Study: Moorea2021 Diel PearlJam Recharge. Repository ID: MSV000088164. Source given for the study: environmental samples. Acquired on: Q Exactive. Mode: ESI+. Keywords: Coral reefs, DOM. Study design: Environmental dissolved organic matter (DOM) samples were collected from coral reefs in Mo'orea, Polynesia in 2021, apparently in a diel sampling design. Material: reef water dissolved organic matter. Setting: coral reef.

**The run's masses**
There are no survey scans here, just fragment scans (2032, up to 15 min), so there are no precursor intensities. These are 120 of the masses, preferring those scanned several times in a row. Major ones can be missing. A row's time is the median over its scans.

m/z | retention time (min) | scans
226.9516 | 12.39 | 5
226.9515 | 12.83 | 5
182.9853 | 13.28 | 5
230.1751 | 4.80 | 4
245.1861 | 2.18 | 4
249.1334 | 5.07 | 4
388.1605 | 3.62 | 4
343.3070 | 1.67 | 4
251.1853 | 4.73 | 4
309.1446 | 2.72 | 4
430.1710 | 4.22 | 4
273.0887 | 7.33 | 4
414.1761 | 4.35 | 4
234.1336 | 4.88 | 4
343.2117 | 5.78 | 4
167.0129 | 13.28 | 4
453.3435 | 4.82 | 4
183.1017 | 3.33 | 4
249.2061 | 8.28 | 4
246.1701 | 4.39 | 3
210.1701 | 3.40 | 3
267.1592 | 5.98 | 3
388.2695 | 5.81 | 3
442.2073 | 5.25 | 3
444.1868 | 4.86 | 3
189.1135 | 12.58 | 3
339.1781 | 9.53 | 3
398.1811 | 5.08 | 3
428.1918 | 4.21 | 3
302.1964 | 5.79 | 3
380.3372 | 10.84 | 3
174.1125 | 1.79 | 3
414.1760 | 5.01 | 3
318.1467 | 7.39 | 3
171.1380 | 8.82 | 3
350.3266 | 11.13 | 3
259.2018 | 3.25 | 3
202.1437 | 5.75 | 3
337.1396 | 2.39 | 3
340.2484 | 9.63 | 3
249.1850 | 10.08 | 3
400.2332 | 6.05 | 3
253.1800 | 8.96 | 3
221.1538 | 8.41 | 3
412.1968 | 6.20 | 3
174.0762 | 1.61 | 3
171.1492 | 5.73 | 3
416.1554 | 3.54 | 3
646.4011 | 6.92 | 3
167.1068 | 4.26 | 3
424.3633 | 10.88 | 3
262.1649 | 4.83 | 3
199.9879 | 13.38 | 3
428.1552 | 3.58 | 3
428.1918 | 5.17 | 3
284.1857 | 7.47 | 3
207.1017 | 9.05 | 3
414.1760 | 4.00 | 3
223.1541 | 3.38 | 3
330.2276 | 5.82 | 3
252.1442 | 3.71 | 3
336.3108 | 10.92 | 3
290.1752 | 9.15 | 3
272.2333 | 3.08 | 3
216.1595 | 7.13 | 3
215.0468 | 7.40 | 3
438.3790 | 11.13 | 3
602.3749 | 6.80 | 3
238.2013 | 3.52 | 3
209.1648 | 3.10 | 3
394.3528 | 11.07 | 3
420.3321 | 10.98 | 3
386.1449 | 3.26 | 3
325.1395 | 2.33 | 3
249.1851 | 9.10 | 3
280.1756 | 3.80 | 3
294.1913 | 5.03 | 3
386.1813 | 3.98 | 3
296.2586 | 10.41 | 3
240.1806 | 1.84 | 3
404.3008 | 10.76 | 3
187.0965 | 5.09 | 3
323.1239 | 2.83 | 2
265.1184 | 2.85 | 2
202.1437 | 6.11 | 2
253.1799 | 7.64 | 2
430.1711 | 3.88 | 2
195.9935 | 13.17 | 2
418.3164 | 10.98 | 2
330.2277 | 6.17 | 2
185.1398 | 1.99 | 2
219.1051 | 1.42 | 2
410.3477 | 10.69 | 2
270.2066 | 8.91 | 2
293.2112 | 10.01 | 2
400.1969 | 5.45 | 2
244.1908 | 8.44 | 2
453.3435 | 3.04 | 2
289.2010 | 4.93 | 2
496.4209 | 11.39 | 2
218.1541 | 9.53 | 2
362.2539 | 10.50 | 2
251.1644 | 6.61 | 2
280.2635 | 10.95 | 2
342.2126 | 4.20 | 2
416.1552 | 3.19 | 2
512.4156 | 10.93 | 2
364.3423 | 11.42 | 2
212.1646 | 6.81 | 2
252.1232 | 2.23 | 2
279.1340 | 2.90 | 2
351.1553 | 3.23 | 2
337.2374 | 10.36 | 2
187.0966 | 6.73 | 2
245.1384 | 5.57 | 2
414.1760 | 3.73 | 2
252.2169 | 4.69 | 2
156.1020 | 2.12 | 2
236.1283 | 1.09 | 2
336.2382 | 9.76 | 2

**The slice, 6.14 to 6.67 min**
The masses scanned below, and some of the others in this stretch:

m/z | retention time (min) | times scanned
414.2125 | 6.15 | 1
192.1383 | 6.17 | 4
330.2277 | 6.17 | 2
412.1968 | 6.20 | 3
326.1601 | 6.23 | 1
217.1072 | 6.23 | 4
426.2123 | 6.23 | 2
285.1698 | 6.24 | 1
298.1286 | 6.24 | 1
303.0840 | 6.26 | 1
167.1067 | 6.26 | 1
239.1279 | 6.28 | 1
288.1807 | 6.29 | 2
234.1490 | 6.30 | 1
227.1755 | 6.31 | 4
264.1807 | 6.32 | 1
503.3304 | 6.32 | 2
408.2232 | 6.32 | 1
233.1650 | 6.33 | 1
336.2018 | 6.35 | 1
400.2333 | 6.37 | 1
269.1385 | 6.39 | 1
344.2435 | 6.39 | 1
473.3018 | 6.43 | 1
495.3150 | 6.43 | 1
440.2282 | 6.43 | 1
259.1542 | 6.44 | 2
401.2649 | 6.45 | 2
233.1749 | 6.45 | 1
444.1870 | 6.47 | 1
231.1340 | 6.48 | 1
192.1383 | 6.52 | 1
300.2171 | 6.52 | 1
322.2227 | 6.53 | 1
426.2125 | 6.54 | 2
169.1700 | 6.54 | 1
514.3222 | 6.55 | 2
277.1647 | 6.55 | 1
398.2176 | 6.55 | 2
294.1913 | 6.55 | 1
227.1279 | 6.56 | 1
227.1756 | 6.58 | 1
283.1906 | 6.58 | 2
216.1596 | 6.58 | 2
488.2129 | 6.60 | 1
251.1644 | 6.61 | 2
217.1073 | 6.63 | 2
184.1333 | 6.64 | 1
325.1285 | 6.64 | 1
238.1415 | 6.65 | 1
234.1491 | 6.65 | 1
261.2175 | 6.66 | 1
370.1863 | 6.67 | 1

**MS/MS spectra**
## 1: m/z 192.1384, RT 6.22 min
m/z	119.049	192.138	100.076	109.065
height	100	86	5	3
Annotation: The ion is C12H18NO+. (p = 1.00).
Peak formulas, by exact mass:
- 192.138 C12H18NO+ (precursor)
- 119.049 C8H7O+ (C4H11N lost)
- 100.076 C5H10NO+ (C7H8 lost)

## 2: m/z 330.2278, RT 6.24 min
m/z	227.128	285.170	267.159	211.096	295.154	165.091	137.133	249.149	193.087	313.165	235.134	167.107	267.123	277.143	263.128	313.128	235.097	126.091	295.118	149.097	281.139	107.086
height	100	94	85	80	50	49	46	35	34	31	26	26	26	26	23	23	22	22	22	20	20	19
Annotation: The ion is C17H32NO5+. (p = 0.91).
Peak formulas, by exact mass:
- 285.170 C15H25O5+ (C2H7N lost)
- 267.159 C15H23O4+
- 249.149 C15H21O3+
- 235.134 C14H19O3+
- 227.128 C12H19O4+
- 167.107 C10H15O2+
- 165.091 C10H13O2+
- 149.097 C10H13O+
- 137.133 C10H17+
- 107.086 C8H11+

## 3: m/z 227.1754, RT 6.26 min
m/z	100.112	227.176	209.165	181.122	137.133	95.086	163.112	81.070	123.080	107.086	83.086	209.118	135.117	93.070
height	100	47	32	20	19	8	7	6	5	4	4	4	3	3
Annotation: The ion is C12H23N2O2+. (p = 0.99).
Peak formulas, by exact mass:
- 227.176 C12H23N2O2+ (precursor)
- 209.165 C12H21N2O+ (H2O lost)
- 181.122 C11H17O2+ (CH6N2 lost)
- 163.112 C11H15O+
- 137.133 C10H17+ (C2H6N2O2 lost)
- 123.080 C8H11O+
- 107.086 C8H11+
- 100.112 C6H14N+
- 95.086 C7H11+
- 83.086 C6H11+
- 81.070 C6H9+

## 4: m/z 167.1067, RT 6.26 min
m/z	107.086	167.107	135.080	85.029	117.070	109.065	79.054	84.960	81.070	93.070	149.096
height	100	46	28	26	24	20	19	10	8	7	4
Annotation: The ion is C10H15O2+. (p = 1.00).
Peak formulas, by exact mass:
- 167.107 C10H15O2+ (precursor)
- 135.080 C9H11O+ (CH4O lost)
- 117.070 C9H9+
- 109.065 C7H9O+ (C3H6O lost)
- 107.086 C8H11+ (C2H4O2 lost)
- 93.070 C7H9+ (C3H6O2 lost)
- 85.029 C4H5O2+ (C6H10 lost)
- 81.070 C6H9+ (C4H6O2 lost)
- 79.054 C6H7+ (C4H8O2 lost)

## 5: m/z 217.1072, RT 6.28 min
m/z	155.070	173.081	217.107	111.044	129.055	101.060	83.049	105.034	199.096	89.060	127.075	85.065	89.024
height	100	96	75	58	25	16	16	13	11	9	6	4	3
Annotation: The ion is C10H17O5+. (p = 0.99).
Peak formulas, by exact mass:
- 217.107 C10H17O5+ (precursor)
- 199.096 C10H15O4+ (H2O lost)
- 173.081 C8H13O4+ (C2H4O lost)
- 155.070 C8H11O3+ (C2H6O2 lost)
- 129.055 C6H9O3+ (C4H8O2 lost)
- 127.075 C7H11O2+ (C3H6O3 lost)
- 111.044 C6H7O2+
- 105.034 C7H5O+
- 101.060 C5H9O2+
- 89.060 C4H9O2+
- 83.049 C5H7O+

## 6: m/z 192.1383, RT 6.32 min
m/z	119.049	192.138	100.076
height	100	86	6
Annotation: The ion is C12H18NO+. (p = 1.00). Class: Benzene and substituted derivatives.
Peak formulas, by exact mass:
- 192.138 C12H18NO+ (precursor)
- 119.049 C8H7O+ (C4H11N lost)
- 100.076 C5H10NO+ (C7H8 lost)

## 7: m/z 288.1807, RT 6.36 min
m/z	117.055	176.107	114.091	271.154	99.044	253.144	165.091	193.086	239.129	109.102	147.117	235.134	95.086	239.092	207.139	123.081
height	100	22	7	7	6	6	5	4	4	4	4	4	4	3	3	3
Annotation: The ion is C14H26NO5+. (p = 1.00).
Peak formulas, by exact mass:
- 271.154 C14H23O5+ (NH3 lost)
- 253.144 C14H21O4+ (H2O + NH3 lost)
- 193.086 C11H13O3+
- 176.107 C11H14NO+
- 117.055 C5H9O3+
- 109.102 C8H13+
- 99.044 C5H7O2+

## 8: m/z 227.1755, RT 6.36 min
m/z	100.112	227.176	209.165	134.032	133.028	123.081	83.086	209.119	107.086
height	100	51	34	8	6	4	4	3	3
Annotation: The ion is C12H23N2O2+. (p = 1.00).
Peak formulas, by exact mass:
- 227.176 C12H23N2O2+ (precursor)
- 209.165 C12H21N2O+ (H2O lost)
- 123.081 C8H11O+
- 100.112 C6H14N+
- 83.086 C6H11+

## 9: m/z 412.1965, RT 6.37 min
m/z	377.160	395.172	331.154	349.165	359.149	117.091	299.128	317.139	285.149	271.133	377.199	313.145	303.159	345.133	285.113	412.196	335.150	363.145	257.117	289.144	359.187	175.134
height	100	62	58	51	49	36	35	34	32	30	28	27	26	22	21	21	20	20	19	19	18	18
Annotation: C20H30NO8+; most likely C20H26O8 as [M+NH4]+. No structure assigned. (p = 0.95).
Peak formulas, by exact mass:
- 412.196 C20H30NO8+ (precursor)
- 377.160 C20H25O7+ (H2O + NH3 lost)
- 363.145 C19H23O7+
- 359.149 C20H23O6+ (2 H2O + NH3 lost)
- 349.165 C19H25O6+ (CH5NO2 lost)
- 345.133 C19H21O6+
- 331.154 C19H23O5+
- 317.139 C18H21O5+
- 313.145 C19H21O4+
- 303.159 C18H23O4+
- 299.128 C18H19O4+
- 289.144 C17H21O4+
- 285.149 C18H21O3+
- 285.113 C17H17O4+
- 271.133 C17H19O3+
- 175.134 C9H19O3+
- 117.091 C6H13O2+

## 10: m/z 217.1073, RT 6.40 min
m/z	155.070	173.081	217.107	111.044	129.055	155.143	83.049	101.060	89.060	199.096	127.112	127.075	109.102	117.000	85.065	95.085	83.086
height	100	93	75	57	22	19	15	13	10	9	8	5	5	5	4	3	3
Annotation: The ion is C10H17O5+. (p = 0.99).
Peak formulas, by exact mass:
- 217.107 C10H17O5+ (precursor)
- 199.096 C10H15O4+ (H2O lost)
- 173.081 C8H13O4+ (C2H4O lost)
- 155.070 C8H11O3+ (C2H6O2 lost)
- 129.055 C6H9O3+ (C4H8O2 lost)
- 127.112 C8H15O+ (C2H2O4 lost)
- 127.075 C7H11O2+ (C3H6O3 lost)
- 111.044 C6H7O2+
- 109.102 C8H13+
- 101.060 C5H9O2+
- 89.060 C4H9O2+
- 83.049 C5H7O+

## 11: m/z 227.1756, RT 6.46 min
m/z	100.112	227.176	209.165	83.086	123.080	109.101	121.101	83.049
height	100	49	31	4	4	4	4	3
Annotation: The ion is C12H23N2O2+. (p = 1.00).
Peak formulas, by exact mass:
- 227.176 C12H23N2O2+ (precursor)
- 209.165 C12H21N2O+ (H2O lost)
- 100.112 C6H14N+

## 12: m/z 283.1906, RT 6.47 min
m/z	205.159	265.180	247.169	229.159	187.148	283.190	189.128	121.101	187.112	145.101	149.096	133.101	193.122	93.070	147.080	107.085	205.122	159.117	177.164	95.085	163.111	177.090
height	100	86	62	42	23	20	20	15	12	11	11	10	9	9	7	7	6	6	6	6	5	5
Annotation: C16H27O4+; most likely C16H26O4 as [M+H]+. No structure assigned. (p = 0.95).
Peak formulas, by exact mass:
- 283.190 C16H27O4+ (precursor)
- 265.180 C16H25O3+ (H2O lost)
- 247.169 C16H23O2+ (2 H2O lost)
- 229.159 C16H21O+ (3 H2O lost)
- 205.159 C14H21O+ (C2H6O3 lost)
- 205.122 C13H17O2+
- 193.122 C12H17O2+ (C4H10O2 lost)
- 189.128 C13H17O+
- 187.148 C14H19+
- 187.112 C13H15O+
- 177.164 C13H21+
- 163.111 C11H15O+
- 149.096 C10H13O+
- 147.080 C10H11O+
- 145.101 C11H13+
- 133.101 C10H13+
- 121.101 C9H13+
- 107.085 C8H11+
- 95.085 C7H11+
- 93.070 C7H9+

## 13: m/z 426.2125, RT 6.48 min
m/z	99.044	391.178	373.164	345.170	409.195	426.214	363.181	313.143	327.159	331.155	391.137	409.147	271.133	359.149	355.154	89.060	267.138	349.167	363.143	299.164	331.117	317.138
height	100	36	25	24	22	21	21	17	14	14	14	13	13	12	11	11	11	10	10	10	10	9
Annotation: C21H32NO8+; most likely C21H28O8 as [M+NH4]+. No structure assigned. (p = 0.94).
Peak formulas, by exact mass:
- 426.214 C21H32NO8+ (precursor)
- 363.181 C20H27O6+ (CH5NO2 lost)
- 359.149 C20H23O6+
- 355.154 C21H23O5+
- 345.170 C20H25O5+
- 331.155 C19H23O5+
- 327.159 C20H23O4+
- 317.138 C18H21O5+
- 313.143 C19H21O4+
- 299.164 C19H23O3+
- 267.138 C18H19O2+
- 99.044 C5H7O2+
- 89.060 C4H9O2+

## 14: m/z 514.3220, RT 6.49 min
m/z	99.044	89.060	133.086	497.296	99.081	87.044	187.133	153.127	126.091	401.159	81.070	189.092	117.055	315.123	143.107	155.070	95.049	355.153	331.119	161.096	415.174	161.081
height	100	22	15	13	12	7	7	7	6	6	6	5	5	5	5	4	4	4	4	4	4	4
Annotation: The ion is C23H48NO11+. (p = 0.95).
Peak formulas, by exact mass:
- 497.296 C23H45O11+ (NH3 lost)
- 189.092 C12H13O2+
- 187.133 C10H19O3+
- 155.070 C8H11O3+
- 153.127 C10H17O+
- 143.107 C8H15O2+
- 133.086 C6H13O3+
- 117.055 C5H9O3+
- 99.081 C6H11O+
- 99.044 C5H7O2+
- 95.049 C6H7O+
- 89.060 C4H9O2+
- 87.044 C4H7O2+
- 81.070 C6H9+

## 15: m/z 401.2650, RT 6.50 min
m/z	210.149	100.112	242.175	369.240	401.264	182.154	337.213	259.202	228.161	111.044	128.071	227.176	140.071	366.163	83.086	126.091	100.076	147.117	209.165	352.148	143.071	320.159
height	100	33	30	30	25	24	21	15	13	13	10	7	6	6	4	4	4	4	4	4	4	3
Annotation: C20H37N2O6+; most likely C20H36N2O6 as [M+H]+. No structure assigned. (p = 0.98).
Peak formulas, by exact mass:
- 401.264 C20H37N2O6+ (precursor)
- 369.240 C19H33N2O5+ (CH4O lost)
- 337.213 C18H29N2O4+
- 259.202 C13H27N2O3+
- 242.175 C13H24NO3+
- 227.176 C12H23N2O2+
- 210.149 C12H20NO2+
- 182.154 C11H20NO+
- 140.071 C7H10NO2+
- 128.071 C6H10NO2+
- 126.091 C7H12NO+
- 111.044 C6H7O2+
- 100.112 C6H14N+
- 83.086 C6H11+
Structure candidates for C20H36N2O6 [M+H]+, most likely first:
- COC(=O)CCCCC(=O)NCCCCCCNC(=O)CCCCC(=O)OC: 0.24
- O=C(O)CCCCCC(=O)NCCCCCCNC(=O)CCCCCC(=O)O: 0.03
- something else: 0.73

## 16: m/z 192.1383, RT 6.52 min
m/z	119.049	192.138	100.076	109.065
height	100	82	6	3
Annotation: The ion is C12H18NO+. (p = 1.00). Class: Benzene and substituted derivatives.
Peak formulas, by exact mass:
- 192.138 C12H18NO+ (precursor)
- 119.049 C8H7O+ (C4H11N lost)
- 100.076 C5H10NO+ (C7H8 lost)

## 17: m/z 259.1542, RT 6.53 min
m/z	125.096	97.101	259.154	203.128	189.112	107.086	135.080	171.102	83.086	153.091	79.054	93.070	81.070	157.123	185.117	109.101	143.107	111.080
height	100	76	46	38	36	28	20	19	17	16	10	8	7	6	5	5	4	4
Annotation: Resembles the [M+H]+ spectrum of Diethyl 2-methyl-3-oxosuccinate (CCOC(=O)C(=O)C(C)C(=O)OCC, m/z 203.0914); the precursor differs by +C4H8. Formula C13H22O5, [M+H]+. Treat the relationship as a lead only.
Peak formulas, by exact mass:
- 259.154 C13H23O5+ (precursor)
- 203.128 C10H19O4+ (C3H4O lost)
- 185.117 C10H17O3+ (C3H6O2 lost)
- 157.123 C9H17O2+
- 153.091 C9H13O2+
- 135.080 C9H11O+
- 125.096 C8H13O+
- 107.086 C8H11+
- 97.101 C7H13+
- 93.070 C7H9+
- 83.086 C6H11+
- 81.070 C6H9+
- 79.054 C6H7+

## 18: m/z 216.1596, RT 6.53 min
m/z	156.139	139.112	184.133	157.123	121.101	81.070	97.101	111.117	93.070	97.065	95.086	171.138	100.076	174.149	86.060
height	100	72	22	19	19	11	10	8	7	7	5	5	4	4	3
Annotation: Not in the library, but it fragments like Imagabalin (CCCC(C)CC(N)CC(=O)O) offset by +42.0106 = +C2H2O. That gives C11H21NO3 ([M+H]+). The formula is firmer than the structure.
Peak formulas, by exact mass:
- 174.149 C9H20NO2+ (C2H2O lost)
- 156.139 C9H18NO+ (C2H4O2 lost)
- 139.112 C9H15O+ (C2H7NO2 lost)
- 121.101 C9H13+
- 111.117 C8H15+
- 97.101 C7H13+
- 97.065 C6H9O+
- 95.086 C7H11+
- 93.070 C7H9+
- 81.070 C6H9+

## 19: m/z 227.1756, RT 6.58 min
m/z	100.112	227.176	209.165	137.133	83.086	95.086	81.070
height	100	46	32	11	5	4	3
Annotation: The ion is C12H23N2O2+. (p = 1.00).
Peak formulas, by exact mass:
- 227.176 C12H23N2O2+ (precursor)
- 209.165 C12H21N2O+ (H2O lost)
- 137.133 C10H17+ (C2H6N2O2 lost)
- 100.112 C6H14N+
- 83.086 C6H11+

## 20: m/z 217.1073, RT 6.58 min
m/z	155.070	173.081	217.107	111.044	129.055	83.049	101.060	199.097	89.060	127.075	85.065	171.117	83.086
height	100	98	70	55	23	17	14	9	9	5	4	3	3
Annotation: The ion is C10H17O5+. (p = 0.99).
Peak formulas, by exact mass:
- 217.107 C10H17O5+ (precursor)
- 199.097 C10H15O4+ (H2O lost)
- 173.081 C8H13O4+ (C2H4O lost)
- 155.070 C8H11O3+ (C2H6O2 lost)
- 129.055 C6H9O3+ (C4H8O2 lost)
- 127.075 C7H11O2+ (C3H6O3 lost)
- 111.044 C6H7O2+
- 101.060 C5H9O2+
- 89.060 C4H9O2+
- 83.049 C5H7O+

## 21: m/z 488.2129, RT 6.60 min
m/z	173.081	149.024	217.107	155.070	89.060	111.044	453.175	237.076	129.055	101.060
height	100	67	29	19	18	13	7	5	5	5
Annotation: C22H34NO11+; most likely C22H30O11 as [M+NH4]+. No structure assigned. (p = 0.98). Class: Carboxylic acids and derivatives.
Peak formulas, by exact mass:
- 453.175 C22H29O10+ (H2O + NH3 lost)
- 237.076 C12H13O5+
- 217.107 C10H17O5+
- 173.081 C8H13O4+
- 155.070 C8H11O3+
- 149.024 C8H5O3+
- 129.055 C6H9O3+
- 111.044 C6H7O2+
- 101.060 C5H9O2+
- 89.060 C4H9O2+

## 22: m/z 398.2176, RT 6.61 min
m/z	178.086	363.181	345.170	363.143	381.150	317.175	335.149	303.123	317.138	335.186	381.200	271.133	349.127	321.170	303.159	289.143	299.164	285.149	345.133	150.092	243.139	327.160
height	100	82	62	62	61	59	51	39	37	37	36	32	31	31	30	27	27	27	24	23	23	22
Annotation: The ion is C20H32NO7+. (p = 0.97).
Peak formulas, by exact mass:
- 363.181 C20H27O6+ (H2O + NH3 lost)
- 345.170 C20H25O5+ (2 H2O + NH3 lost)
- 335.186 C19H27O5+ (CH5NO2 lost)
- 335.149 C18H23O6+
- 327.160 C20H23O4+
- 321.170 C18H25O5+ (C2H7NO2 lost)
- 317.175 C19H25O4+
- 317.138 C18H21O5+
- 303.159 C18H23O4+
- 303.123 C17H19O5+
- 299.164 C19H23O3+
- 289.143 C17H21O4+
- 285.149 C18H21O3+
- 271.133 C17H19O3+
- 178.086 C10H12NO2+
- 150.092 C9H12NO+

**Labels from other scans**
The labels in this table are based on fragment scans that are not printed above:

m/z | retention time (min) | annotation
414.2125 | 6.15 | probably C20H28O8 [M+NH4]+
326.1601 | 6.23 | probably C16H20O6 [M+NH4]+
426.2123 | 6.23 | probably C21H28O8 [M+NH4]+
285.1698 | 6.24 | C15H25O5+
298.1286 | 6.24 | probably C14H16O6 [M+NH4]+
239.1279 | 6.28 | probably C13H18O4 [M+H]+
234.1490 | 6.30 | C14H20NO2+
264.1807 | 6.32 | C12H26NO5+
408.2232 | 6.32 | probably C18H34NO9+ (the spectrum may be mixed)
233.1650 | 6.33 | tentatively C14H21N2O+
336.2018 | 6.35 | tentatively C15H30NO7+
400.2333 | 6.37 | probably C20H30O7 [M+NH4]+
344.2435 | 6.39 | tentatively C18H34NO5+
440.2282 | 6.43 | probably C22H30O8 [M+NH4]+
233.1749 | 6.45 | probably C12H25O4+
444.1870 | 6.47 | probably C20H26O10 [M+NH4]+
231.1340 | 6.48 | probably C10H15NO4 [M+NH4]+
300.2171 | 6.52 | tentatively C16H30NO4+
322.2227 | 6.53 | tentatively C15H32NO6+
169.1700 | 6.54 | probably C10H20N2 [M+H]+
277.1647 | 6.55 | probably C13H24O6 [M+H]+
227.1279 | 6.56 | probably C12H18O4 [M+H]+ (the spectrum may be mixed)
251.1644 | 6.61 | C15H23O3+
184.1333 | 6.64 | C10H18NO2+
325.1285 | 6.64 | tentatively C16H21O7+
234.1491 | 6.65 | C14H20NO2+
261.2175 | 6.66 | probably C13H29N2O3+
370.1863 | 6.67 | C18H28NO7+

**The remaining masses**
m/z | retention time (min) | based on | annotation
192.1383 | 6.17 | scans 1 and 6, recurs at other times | C12H18NO+ (perhaps background, or a peak's tail)
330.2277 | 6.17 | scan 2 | C17H32NO5+
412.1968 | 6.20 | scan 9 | probably C20H26O8 [M+NH4]+
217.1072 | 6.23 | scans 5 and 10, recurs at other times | C10H17O5+ (perhaps background, or a peak's tail)
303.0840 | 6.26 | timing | probably [M+Na]+ of the molecule that gives 298.1286 (C14H16O6)
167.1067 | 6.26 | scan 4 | C10H15O2+
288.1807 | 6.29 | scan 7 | C14H26NO5+
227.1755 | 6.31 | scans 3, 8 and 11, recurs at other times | C12H23N2O2+ (perhaps background, or a peak's tail)
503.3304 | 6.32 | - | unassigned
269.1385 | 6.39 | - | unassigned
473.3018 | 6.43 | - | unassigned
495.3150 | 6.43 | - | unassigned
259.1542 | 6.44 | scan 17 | probably C13H22O5 [M+H]+
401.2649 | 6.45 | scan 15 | probably C20H36N2O6 [M+H]+
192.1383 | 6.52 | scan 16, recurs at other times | C12H18NO+ (perhaps background, or a peak's tail)
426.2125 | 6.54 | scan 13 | probably C21H28O8 [M+NH4]+
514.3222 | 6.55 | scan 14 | C23H48NO11+, in a PEG-type series, so probably a contaminant
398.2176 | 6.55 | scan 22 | C20H32NO7+
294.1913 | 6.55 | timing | probably [M+NH4]+ of the molecule that gives 277.1647 (C13H24O6)
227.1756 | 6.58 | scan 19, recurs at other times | C12H23N2O2+ (perhaps background, or a peak's tail)
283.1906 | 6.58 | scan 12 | probably C16H26O4 [M+H]+
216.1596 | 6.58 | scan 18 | probably C11H21NO3 [M+H]+
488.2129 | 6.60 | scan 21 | probably C22H30O11 [M+NH4]+
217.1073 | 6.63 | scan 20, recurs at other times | C10H17O5+ (perhaps background, or a peak's tail)
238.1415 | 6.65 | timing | probably [M+Na]+ of the molecule that gives 216.1596 (C11H21NO3)

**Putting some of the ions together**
- At 6.24 min, 2 masses probably come from one molecule, C14H16O6: 298.1286 [M+NH4]+ and 303.0840 [M+Na]+.
- At 6.55 min, 2 masses probably come from one molecule, C13H24O6: 277.1647 [M+H]+ and 294.1913 [M+NH4]+.
- At 6.58 min, 2 masses probably come from one molecule, C11H21NO3: 216.1596 [M+H]+ and 238.1415 [M+Na]+.